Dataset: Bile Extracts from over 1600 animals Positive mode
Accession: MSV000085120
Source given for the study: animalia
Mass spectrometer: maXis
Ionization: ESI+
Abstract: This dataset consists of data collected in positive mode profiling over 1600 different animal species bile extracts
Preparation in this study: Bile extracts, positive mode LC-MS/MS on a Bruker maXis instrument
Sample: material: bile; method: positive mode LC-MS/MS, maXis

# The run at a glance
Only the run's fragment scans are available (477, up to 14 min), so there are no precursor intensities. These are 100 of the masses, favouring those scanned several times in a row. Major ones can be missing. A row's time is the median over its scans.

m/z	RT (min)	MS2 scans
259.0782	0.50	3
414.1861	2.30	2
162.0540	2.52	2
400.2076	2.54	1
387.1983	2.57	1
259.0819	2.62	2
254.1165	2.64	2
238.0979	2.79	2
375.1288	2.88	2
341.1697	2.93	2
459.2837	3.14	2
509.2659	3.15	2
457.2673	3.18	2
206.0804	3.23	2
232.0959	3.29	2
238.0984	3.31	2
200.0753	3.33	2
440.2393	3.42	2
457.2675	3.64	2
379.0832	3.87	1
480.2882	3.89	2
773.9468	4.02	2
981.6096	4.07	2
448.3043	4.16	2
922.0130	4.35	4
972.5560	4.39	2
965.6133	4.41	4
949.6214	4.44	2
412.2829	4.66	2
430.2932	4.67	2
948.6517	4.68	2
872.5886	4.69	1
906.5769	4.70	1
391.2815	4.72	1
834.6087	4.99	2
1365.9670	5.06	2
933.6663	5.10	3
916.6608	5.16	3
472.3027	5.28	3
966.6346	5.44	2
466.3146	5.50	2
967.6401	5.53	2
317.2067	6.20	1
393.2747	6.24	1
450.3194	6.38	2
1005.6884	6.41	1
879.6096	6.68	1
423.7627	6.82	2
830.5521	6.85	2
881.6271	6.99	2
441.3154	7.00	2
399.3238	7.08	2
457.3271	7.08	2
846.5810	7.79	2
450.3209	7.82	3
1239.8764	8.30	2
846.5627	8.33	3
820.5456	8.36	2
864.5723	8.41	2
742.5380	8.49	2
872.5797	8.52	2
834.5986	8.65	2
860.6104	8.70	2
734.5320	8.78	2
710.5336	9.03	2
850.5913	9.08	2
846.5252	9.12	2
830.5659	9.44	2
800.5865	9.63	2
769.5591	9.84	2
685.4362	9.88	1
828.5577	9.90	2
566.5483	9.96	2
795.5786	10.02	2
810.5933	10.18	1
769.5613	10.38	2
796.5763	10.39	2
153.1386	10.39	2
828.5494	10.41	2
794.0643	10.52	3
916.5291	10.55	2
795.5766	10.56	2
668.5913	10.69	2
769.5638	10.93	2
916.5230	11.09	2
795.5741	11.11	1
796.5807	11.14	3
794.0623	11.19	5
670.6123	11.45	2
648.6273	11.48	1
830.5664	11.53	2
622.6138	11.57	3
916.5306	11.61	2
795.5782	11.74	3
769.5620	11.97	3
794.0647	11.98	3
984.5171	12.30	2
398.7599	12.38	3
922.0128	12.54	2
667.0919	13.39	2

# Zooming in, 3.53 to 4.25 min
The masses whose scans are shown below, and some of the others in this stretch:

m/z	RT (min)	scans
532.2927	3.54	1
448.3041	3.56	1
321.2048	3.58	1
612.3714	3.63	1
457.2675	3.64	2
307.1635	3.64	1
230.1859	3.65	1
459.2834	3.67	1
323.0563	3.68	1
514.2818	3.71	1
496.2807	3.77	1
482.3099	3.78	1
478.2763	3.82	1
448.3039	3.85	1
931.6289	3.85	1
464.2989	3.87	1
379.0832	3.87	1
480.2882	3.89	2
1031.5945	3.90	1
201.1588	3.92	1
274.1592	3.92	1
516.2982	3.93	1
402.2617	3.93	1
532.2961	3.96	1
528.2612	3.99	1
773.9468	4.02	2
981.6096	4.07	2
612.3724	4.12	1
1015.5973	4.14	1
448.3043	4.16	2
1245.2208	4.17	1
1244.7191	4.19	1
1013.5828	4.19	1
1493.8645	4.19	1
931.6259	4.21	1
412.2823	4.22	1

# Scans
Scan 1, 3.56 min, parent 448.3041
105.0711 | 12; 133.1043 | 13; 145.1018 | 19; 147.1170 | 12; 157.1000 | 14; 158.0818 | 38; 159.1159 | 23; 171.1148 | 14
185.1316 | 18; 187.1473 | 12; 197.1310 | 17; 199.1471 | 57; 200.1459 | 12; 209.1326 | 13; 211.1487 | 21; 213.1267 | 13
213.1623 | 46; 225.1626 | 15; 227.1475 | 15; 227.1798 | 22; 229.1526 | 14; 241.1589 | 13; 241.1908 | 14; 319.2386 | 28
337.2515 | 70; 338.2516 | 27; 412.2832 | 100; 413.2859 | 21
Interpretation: Tentative composition C26H42NO5+. Another ion of the same compound would help confirm this.
Peaks:
- 105.0711 = C8H9+
- 145.1018 = C11H13+
- 147.1170 = C11H15+
- 157.1000 = C12H13+
- 158.0818 = C7H12NO3+
- 159.1159 = C12H15+
- 171.1148 = C13H15+
- 185.1316 = C14H17+
- 187.1473 = C14H19+
- 197.1310 = C15H17+
- 199.1471 = C15H19+
- 209.1326 = C16H17+
- 211.1487 = C16H19+
- 213.1267 = C15H17O+
- 213.1623 = C16H21+
- 225.1626 = C17H21+
- 227.1798 = C17H23+
- 241.1589 = C17H21O+
- 319.2386 = C24H31+
- 337.2515 = C24H33O+
- 412.2832 = C26H38NO3+ (2 H2O lost)

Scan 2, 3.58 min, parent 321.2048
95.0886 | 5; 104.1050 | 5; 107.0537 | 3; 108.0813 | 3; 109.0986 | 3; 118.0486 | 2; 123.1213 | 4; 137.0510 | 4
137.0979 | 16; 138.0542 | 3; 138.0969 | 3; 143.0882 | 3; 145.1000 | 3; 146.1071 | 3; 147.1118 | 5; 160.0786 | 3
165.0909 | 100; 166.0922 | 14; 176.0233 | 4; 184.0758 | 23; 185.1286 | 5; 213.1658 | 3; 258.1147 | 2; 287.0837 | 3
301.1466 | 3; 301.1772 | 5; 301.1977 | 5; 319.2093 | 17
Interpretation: Likely 5'-Carboxy-alpha-chromanol, Cc1c(C)c2c(c(C)c1O)CCC(C)(CCCC(C)C(=O)O)O2 (C19H28O4, [M+H]+).
Possible structures for C19H28O4 [M+H]+ (probability):
- 5'-Carboxy-alpha-chromanol, Cc1c(C)c2c(c(C)c1O)CCC(C)(CCCC(C)C(=O)O)O2: 0.78
- Cc1c(C)c2c(c(C)c1O)CCC(C)(CCC(=O)OC(C)C)O2: 0.06
- not listed: 0.16
Peaks:
- 165.0909 = C10H13O2+ (C9H16O2 lost)

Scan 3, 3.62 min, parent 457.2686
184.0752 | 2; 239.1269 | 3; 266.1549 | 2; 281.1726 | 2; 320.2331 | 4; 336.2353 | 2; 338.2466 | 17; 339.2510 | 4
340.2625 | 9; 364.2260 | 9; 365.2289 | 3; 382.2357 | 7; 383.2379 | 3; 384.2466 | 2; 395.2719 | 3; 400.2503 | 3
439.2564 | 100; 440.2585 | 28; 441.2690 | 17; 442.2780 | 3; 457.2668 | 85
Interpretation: Tentative composition C26H37N2O5+.
Peaks:
- 338.2466 = C23H32NO+ (C3H5NO4 lost)
- 340.2625 = C23H34NO+ (C3H3NO4 lost)
- 364.2260 = C24H30NO2+ (C2H7NO3 lost)
- 382.2357 = C24H32NO3+ (C2H5NO2 lost)
- 439.2564 = C26H35N2O4+ (H2O lost)
- 457.2668 = C26H37N2O5+ (precursor)

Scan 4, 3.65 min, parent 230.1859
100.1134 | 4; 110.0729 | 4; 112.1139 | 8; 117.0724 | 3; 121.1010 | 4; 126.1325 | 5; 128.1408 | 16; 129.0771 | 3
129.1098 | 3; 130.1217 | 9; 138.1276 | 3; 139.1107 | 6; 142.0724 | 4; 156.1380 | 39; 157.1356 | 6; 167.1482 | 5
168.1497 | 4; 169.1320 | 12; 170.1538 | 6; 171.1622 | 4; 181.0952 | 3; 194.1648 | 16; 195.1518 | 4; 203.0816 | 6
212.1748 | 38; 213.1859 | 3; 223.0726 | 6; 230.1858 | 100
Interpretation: Neutral losses: H2O to 212.1748, 2 H2O to 194.1648. Ranked ion formulas (unconfirmed): C11H24N3O2+ 0.79. The first would be C11H23N3O2 as [M+H]+. Assuming C11H24N3O2+: assigned product ions: 212.1748 C11H22N3O+, 194.1648 C11H20N3+, 170.1538 C10H20NO+, 169.1320 C9H17N2O+, 168.1497 C9H18N3+, 156.1380 C9H18NO+, 139.1107 C9H15O+, 138.1276 C9H16N+, 130.1217 C7H16NO+, 121.1010 C9H13+, 100.1134 C6H14N+. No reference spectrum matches.

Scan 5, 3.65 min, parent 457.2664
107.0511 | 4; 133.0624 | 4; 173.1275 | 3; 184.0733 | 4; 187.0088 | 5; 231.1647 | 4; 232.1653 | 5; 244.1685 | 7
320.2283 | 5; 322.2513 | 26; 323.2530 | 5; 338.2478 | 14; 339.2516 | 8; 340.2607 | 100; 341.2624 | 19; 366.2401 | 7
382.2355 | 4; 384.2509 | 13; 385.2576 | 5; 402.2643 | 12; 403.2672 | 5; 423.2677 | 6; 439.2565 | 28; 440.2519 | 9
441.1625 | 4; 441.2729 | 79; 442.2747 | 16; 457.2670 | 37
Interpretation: Neutral losses: H2O to 439.2565. Ranked ion formulas (unconfirmed): C26H37N2O5+ 0.48; C24H38N2NaO5+ 0.22. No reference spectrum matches.

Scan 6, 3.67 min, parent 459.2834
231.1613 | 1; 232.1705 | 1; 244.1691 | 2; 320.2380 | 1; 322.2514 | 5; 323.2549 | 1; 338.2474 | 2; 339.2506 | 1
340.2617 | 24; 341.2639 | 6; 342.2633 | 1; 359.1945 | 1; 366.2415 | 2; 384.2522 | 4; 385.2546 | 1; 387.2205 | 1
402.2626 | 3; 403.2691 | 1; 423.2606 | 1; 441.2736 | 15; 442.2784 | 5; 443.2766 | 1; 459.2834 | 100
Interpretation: Neutral losses: H2O to 441.2736, C2H5NO2 to 384.2522. Ranked ion formulas (unconfirmed): C24H40N2NaO5+ 0.08. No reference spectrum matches.

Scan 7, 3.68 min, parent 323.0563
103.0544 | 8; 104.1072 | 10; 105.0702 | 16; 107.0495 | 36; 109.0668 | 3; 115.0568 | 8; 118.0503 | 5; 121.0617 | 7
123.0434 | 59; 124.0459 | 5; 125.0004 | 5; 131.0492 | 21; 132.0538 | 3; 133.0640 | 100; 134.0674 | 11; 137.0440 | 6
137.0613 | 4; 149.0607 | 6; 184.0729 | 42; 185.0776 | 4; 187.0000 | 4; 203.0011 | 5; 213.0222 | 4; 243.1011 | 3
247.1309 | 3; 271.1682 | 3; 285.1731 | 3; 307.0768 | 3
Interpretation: Low-mass fragments fit 105.0702 C8H9+, 104.1072 C5H14NO+, 103.0544 C8H7+. No formula scored well. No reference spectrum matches.

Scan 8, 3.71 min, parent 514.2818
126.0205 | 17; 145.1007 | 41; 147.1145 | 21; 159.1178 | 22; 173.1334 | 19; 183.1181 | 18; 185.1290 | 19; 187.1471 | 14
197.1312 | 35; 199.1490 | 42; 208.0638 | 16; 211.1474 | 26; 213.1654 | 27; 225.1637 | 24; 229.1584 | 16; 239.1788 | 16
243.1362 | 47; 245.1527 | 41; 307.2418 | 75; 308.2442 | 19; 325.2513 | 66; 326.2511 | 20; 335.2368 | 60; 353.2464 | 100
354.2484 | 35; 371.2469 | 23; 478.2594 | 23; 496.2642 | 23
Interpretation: [M+H]+ of C26H43NO7S; a weak lead is CC(CCC(=O)NCCS(=O)(=O)O)C1CCC2C3C(O)CC4CC(O)CCC4(C)C3CC(=O)C12C or something close to it. Class: Steroids and steroid derivatives.
Possible structures for C26H43NO7S [M+H]+ (probability):
- CC(CCC(=O)NCCS(=O)(=O)O)C1CCC2C3C(O)CC4CC(O)CCC4(C)C3CC(=O)C12C: 0.40
- not listed: 0.60
Peaks:
- 126.0205 = C2H8NO3S+
- 145.1007 = C11H13+
- 159.1178 = C12H15+
- 173.1334 = C13H17+
- 187.1471 = C14H19+
- 197.1312 = C15H17+
- 208.0638 = C7H14NO4S+
- 211.1474 = C16H19+
- 225.1637 = C17H21+
- 229.1584 = C16H21O+
- 239.1788 = C18H23+
- 243.1362 = C16H19O2+
- 245.1527 = C16H21O2+
- 325.2513 = C23H33O+
- 326.2511 = C19H36NOS+ (C7H8O6 lost)
- 478.2594 = C26H40NO5S+ (2 H2O lost)

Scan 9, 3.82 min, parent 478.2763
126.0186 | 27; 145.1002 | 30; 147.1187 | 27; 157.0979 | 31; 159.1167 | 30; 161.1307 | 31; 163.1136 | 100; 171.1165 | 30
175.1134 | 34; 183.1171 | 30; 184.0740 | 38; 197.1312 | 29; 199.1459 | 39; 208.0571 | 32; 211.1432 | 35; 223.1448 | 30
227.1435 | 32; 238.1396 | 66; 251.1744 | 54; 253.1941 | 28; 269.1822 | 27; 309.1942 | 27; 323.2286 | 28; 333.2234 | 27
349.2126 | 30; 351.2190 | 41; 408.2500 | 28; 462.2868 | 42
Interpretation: Low-mass fragments fit 159.1167 C12H15+, 126.0186 C5H4NO3+. No formula scored well. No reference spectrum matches.

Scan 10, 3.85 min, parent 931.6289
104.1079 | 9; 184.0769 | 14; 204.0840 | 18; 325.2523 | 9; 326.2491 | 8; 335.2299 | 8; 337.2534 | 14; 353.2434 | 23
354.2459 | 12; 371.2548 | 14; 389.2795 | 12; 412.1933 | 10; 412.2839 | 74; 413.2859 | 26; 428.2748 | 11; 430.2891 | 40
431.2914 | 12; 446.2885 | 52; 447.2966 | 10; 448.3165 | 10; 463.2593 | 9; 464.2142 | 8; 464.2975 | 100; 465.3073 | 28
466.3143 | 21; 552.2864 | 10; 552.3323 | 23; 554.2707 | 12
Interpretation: Tentative composition C52H87N2O12+. A better scan would help confirm this.
Peaks:
- 104.1079 = C5H14NO+
- 204.0840 = C8H14NO5+
- 325.2523 = C23H33O+
- 326.2491 = C22H32NO+
- 335.2299 = C19H31N2O3+
- 337.2534 = C24H33O+
- 354.2459 = C16H36NO7+
- 412.2839 = C26H38NO3+
- 446.2885 = C26H40NO5+

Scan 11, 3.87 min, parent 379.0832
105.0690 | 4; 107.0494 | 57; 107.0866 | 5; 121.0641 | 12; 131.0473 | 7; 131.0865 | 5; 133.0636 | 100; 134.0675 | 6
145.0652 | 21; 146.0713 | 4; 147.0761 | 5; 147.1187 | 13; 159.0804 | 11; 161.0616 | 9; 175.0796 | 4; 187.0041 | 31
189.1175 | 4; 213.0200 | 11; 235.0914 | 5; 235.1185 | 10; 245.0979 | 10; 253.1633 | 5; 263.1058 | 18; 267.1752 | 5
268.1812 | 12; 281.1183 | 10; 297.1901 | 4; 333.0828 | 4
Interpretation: [M+H]+ of C18H18O7S; a weak lead is Enterolactone 3''-sulfate, O=C1OCC(Cc2cccc(OS(=O)(=O)O)c2)C1Cc1cccc(O)c1 or something close to it.
Peaks:
- 105.0690 = C8H9+
- 107.0494 = C7H7O+
- 107.0866 = C8H11+
- 121.0641 = C8H9O+
- 131.0473 = C9H7O+
- 131.0865 = C10H11+
- 133.0636 = C9H9O+
- 145.0652 = C10H9O+
- 159.0804 = C11H11O+
- 161.0616 = C7H13O2S+
- 187.0041 = C7H7O4S+ (C11H12O3 lost)
- 245.0979 = C15H17OS+ (C3H2O6 lost)
- 281.1183 = C18H17O3+ (H2O4S lost)

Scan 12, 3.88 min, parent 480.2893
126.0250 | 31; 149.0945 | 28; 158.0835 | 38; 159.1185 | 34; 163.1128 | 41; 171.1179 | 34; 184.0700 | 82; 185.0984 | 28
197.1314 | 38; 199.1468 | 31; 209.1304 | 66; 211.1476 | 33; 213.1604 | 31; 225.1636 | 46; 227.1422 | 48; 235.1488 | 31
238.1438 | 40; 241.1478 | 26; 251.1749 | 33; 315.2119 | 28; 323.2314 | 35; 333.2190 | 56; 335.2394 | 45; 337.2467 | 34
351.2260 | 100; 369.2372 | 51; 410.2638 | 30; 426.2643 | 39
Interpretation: Ranked ion formulas (unconfirmed): C25H42N3O4S+ 0.11. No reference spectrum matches.

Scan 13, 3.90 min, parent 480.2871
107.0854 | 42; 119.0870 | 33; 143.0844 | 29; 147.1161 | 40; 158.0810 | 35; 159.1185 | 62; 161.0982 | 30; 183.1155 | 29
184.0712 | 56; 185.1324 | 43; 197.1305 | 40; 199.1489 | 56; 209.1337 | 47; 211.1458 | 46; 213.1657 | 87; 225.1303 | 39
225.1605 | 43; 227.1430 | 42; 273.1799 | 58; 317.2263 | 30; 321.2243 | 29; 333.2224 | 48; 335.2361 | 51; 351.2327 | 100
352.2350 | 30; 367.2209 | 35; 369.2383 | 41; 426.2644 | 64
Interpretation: Ranked ion formulas (unconfirmed): C25H42N3O4S+ 0.09. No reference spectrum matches.

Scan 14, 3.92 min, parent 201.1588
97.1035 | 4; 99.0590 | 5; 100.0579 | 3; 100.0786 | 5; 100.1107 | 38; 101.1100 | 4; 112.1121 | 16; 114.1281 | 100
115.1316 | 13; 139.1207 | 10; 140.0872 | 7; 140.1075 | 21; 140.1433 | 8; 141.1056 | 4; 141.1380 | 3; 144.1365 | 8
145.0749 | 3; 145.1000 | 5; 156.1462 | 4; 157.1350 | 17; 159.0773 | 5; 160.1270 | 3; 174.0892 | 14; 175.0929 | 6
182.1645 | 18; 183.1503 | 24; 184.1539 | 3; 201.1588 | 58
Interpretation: Tentative composition C10H21N2O2+.
Peaks:
- 100.1107 = C6H14N+ (C4H7NO2 lost)
- 112.1121 = C7H14N+ (C3H7NO2 lost)
- 114.1281 = C7H16N+ (C3H5NO2 lost)
- 140.1075 = C8H14NO+ (C2H7NO lost)
- 140.1433 = C9H18N+ (CH3NO2 lost)
- 144.1365 = C8H18NO+ (C2H3NO lost)
- 183.1503 = C10H19N2O+ (H2O lost)
- 201.1588 = C10H21N2O2+ (precursor)

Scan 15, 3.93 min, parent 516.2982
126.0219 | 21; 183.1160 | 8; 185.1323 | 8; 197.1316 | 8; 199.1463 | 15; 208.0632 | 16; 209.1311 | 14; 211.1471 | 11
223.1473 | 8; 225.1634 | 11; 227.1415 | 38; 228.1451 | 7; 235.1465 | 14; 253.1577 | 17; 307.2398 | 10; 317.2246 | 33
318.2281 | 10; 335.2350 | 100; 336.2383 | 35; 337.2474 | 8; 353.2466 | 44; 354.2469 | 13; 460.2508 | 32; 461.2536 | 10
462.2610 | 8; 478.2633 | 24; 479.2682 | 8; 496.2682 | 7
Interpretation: Tentative composition C26H46NO7S+. Class: Steroids and steroid derivatives.
Peaks:
- 126.0219 = C2H8NO3S+
- 183.1160 = C14H15+
- 185.1323 = C14H17+
- 197.1316 = C15H17+
- 199.1463 = C15H19+
- 208.0632 = C7H14NO4S+
- 209.1311 = C16H17+
- 211.1471 = C16H19+
- 223.1473 = C17H19+
- 225.1634 = C17H21+
- 227.1415 = C16H19O+
- 235.1465 = C18H19+
- 253.1577 = C18H21O+
- 307.2398 = C23H31+
- 317.2246 = C24H29+
- 335.2350 = C24H31O+

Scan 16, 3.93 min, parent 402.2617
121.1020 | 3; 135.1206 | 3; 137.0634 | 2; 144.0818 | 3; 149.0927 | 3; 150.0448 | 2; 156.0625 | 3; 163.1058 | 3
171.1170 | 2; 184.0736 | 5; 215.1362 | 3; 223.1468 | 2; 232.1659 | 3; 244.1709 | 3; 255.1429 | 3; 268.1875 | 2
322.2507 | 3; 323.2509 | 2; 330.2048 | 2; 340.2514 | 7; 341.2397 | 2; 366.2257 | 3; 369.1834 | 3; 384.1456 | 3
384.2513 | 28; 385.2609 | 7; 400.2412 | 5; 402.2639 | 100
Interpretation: Neutral losses: H2O to 384.2513. Low-mass fragments fit 171.1170 C13H15+, 163.1058 C6H15N2O3+, 121.1020 C9H13+. No formula scored well. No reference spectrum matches.

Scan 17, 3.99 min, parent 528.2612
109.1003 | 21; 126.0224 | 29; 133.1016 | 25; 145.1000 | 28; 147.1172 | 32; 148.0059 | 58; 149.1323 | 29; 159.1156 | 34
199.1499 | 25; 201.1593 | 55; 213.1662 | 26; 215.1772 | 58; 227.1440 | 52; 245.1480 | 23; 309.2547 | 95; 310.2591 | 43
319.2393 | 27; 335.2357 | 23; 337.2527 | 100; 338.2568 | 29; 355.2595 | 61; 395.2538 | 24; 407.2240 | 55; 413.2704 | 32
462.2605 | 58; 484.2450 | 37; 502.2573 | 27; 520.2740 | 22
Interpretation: Tentative composition C26H42NO8S+. A better scan would help confirm this.
Peaks:
- 109.1003 = C8H13+
- 126.0224 = C2H8NO3S+
- 133.1016 = C10H13+
- 145.1000 = C11H13+
- 147.1172 = C11H15+
- 148.0059 = C4H6NO3S+
- 149.1323 = C11H17+
- 159.1156 = C12H15+
- 199.1499 = C12H23S+
- 213.1662 = C13H25S+
- 215.1772 = C16H23+
- 309.2547 = C23H33+
- 319.2393 = C24H31+
- 335.2357 = C24H31O+
- 355.2595 = C24H35O2+ (C2H7NO6S lost)
- 407.2240 = C23H35O4S+ (C3H7NO4 lost)
- 413.2704 = C23H41O4S+ (C3HNO4 lost)

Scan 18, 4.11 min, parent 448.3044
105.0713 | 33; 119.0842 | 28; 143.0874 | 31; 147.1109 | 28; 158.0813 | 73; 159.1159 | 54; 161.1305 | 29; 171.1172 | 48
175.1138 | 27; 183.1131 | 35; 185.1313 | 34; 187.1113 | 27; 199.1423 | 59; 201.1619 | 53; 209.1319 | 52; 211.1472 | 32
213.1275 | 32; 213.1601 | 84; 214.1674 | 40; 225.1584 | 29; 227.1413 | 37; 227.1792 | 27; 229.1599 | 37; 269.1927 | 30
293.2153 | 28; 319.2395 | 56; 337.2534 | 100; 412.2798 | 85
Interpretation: [M+H-H2O]+ of C26H43NO6: glycocholic acid, CC(CCC(=O)NCC(=O)O)C1CCC2C3C(O)CC4CC(O)CCC4(C)C3CC(O)C12C, or an isomer much like it. Class: Steroids and steroid derivatives.
Possible structures for C26H43NO6 [M+H-H2O]+ (probability):
- glycocholic acid, CC(CCC(=O)NCC(=O)O)C1CCC2C3C(O)CC4CC(O)CCC4(C)C3CC(O)C12C: 0.38
- not listed: 0.62
Peaks:
- 105.0713 = C8H9+
- 119.0842 = C9H11+
- 158.0813 = C7H12NO3+
- 159.1159 = C12H15+
- 161.1305 = C12H17+
- 171.1172 = C13H15+
- 185.1313 = C14H17+
- 187.1113 = C13H15O+
- 201.1619 = C15H21+
- 209.1319 = C16H17+
- 211.1472 = C16H19+
- 213.1275 = C15H17O+
- 227.1413 = C16H19O+
- 227.1792 = C17H23+
- 229.1599 = C16H21O+
- 319.2395 = C24H31+
- 337.2534 = C24H33O+
- 412.2798 = C26H38NO3+ (2 H2O lost)

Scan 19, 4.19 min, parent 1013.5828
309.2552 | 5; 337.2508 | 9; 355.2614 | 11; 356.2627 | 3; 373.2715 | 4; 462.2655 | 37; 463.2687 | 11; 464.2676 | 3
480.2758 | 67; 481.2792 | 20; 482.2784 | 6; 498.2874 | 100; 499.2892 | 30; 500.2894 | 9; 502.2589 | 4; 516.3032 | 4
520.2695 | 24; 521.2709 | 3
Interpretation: Tentative composition C52H89N2O13S2+. Another ion of the same compound would help confirm this.

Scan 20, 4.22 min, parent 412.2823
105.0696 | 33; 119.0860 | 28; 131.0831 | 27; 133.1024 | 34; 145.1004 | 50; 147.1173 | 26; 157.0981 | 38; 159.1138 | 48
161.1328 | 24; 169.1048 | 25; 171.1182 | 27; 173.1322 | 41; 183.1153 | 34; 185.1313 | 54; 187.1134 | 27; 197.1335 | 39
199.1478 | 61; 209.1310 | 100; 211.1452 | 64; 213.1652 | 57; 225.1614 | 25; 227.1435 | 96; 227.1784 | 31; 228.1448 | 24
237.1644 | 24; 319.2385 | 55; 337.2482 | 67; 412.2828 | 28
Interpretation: Composition C26H38NO3+; not identified further. Class: Steroids and steroid derivatives. May be an in-source fragment.
Peaks:
- 105.0696 = C8H9+
- 119.0860 = C9H11+
- 133.1024 = C10H13+
- 145.1004 = C11H13+
- 147.1173 = C11H15+
- 161.1328 = C12H17+
- 171.1182 = C13H15+
- 173.1322 = C13H17+
- 183.1153 = C14H15+
- 185.1313 = C14H17+
- 197.1335 = C15H17+
- 199.1478 = C15H19+
- 209.1310 = C16H17+
- 213.1652 = C16H21+ (C10H17NO3 lost)
- 225.1614 = C17H21+ (C9H17NO3 lost)
- 227.1435 = C16H19O+ (C10H19NO2 lost)
- 227.1784 = C17H23+ (C9H15NO3 lost)
- 237.1644 = C18H21+ (C8H17NO3 lost)
- 319.2385 = C24H31+ (C2H7NO3 lost)
- 337.2482 = C24H33O+ (C2H5NO2 lost)
- 412.2828 = C26H38NO3+ (precursor)

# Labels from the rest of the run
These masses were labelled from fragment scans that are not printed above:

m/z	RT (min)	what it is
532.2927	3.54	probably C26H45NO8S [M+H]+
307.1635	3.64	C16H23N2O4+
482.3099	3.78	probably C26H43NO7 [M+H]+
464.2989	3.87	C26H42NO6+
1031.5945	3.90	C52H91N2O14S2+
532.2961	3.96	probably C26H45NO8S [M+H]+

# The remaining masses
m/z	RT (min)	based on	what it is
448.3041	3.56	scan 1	tentatively C26H42NO5+
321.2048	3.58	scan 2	likely 5'-Carboxy-alpha-chromanol, C19H28O4 [M+H]+
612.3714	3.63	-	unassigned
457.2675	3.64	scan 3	tentatively C26H37N2O5+
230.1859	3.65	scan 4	unassigned
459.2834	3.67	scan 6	unassigned
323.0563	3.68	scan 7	unassigned
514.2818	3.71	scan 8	tentatively CC(CCC(=O)NCCS(=O)(=O)O)C1CCC2C3C(O)CC4CC(O)CCC4(C)C3CC(=O)C12C or an isomer, C26H43NO7S [M+H]+
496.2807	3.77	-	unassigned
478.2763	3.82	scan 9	unassigned
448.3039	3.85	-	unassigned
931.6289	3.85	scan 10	tentatively C52H87N2O12+
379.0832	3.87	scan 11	tentatively Enterolactone 3''-sulfate or an isomer, C18H18O7S [M+H]+
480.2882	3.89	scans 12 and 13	unassigned
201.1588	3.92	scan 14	tentatively C10H21N2O2+
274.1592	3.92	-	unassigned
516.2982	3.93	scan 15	tentatively C26H46NO7S+
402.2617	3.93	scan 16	unassigned
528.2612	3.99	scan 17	tentatively C26H42NO8S+
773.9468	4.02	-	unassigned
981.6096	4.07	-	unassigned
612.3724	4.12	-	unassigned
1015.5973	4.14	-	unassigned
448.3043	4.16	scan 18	glycocholic acid or an isomer, C26H43NO6 [M+H-H2O]+
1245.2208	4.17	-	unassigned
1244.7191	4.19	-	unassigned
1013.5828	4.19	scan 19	tentatively C52H89N2O13S2+
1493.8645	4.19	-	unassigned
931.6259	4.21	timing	probably [2M+H]+ of the molecule that gives 448.3043 (glycocholic acid or an isomer)
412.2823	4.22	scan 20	C26H38NO3+

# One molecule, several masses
- At 4.16 min, 2 masses probably come from one molecule, glycocholic acid or an isomer (C26H43NO6): 448.3043 [M+H-H2O]+ and 931.6259 [2M+H]+.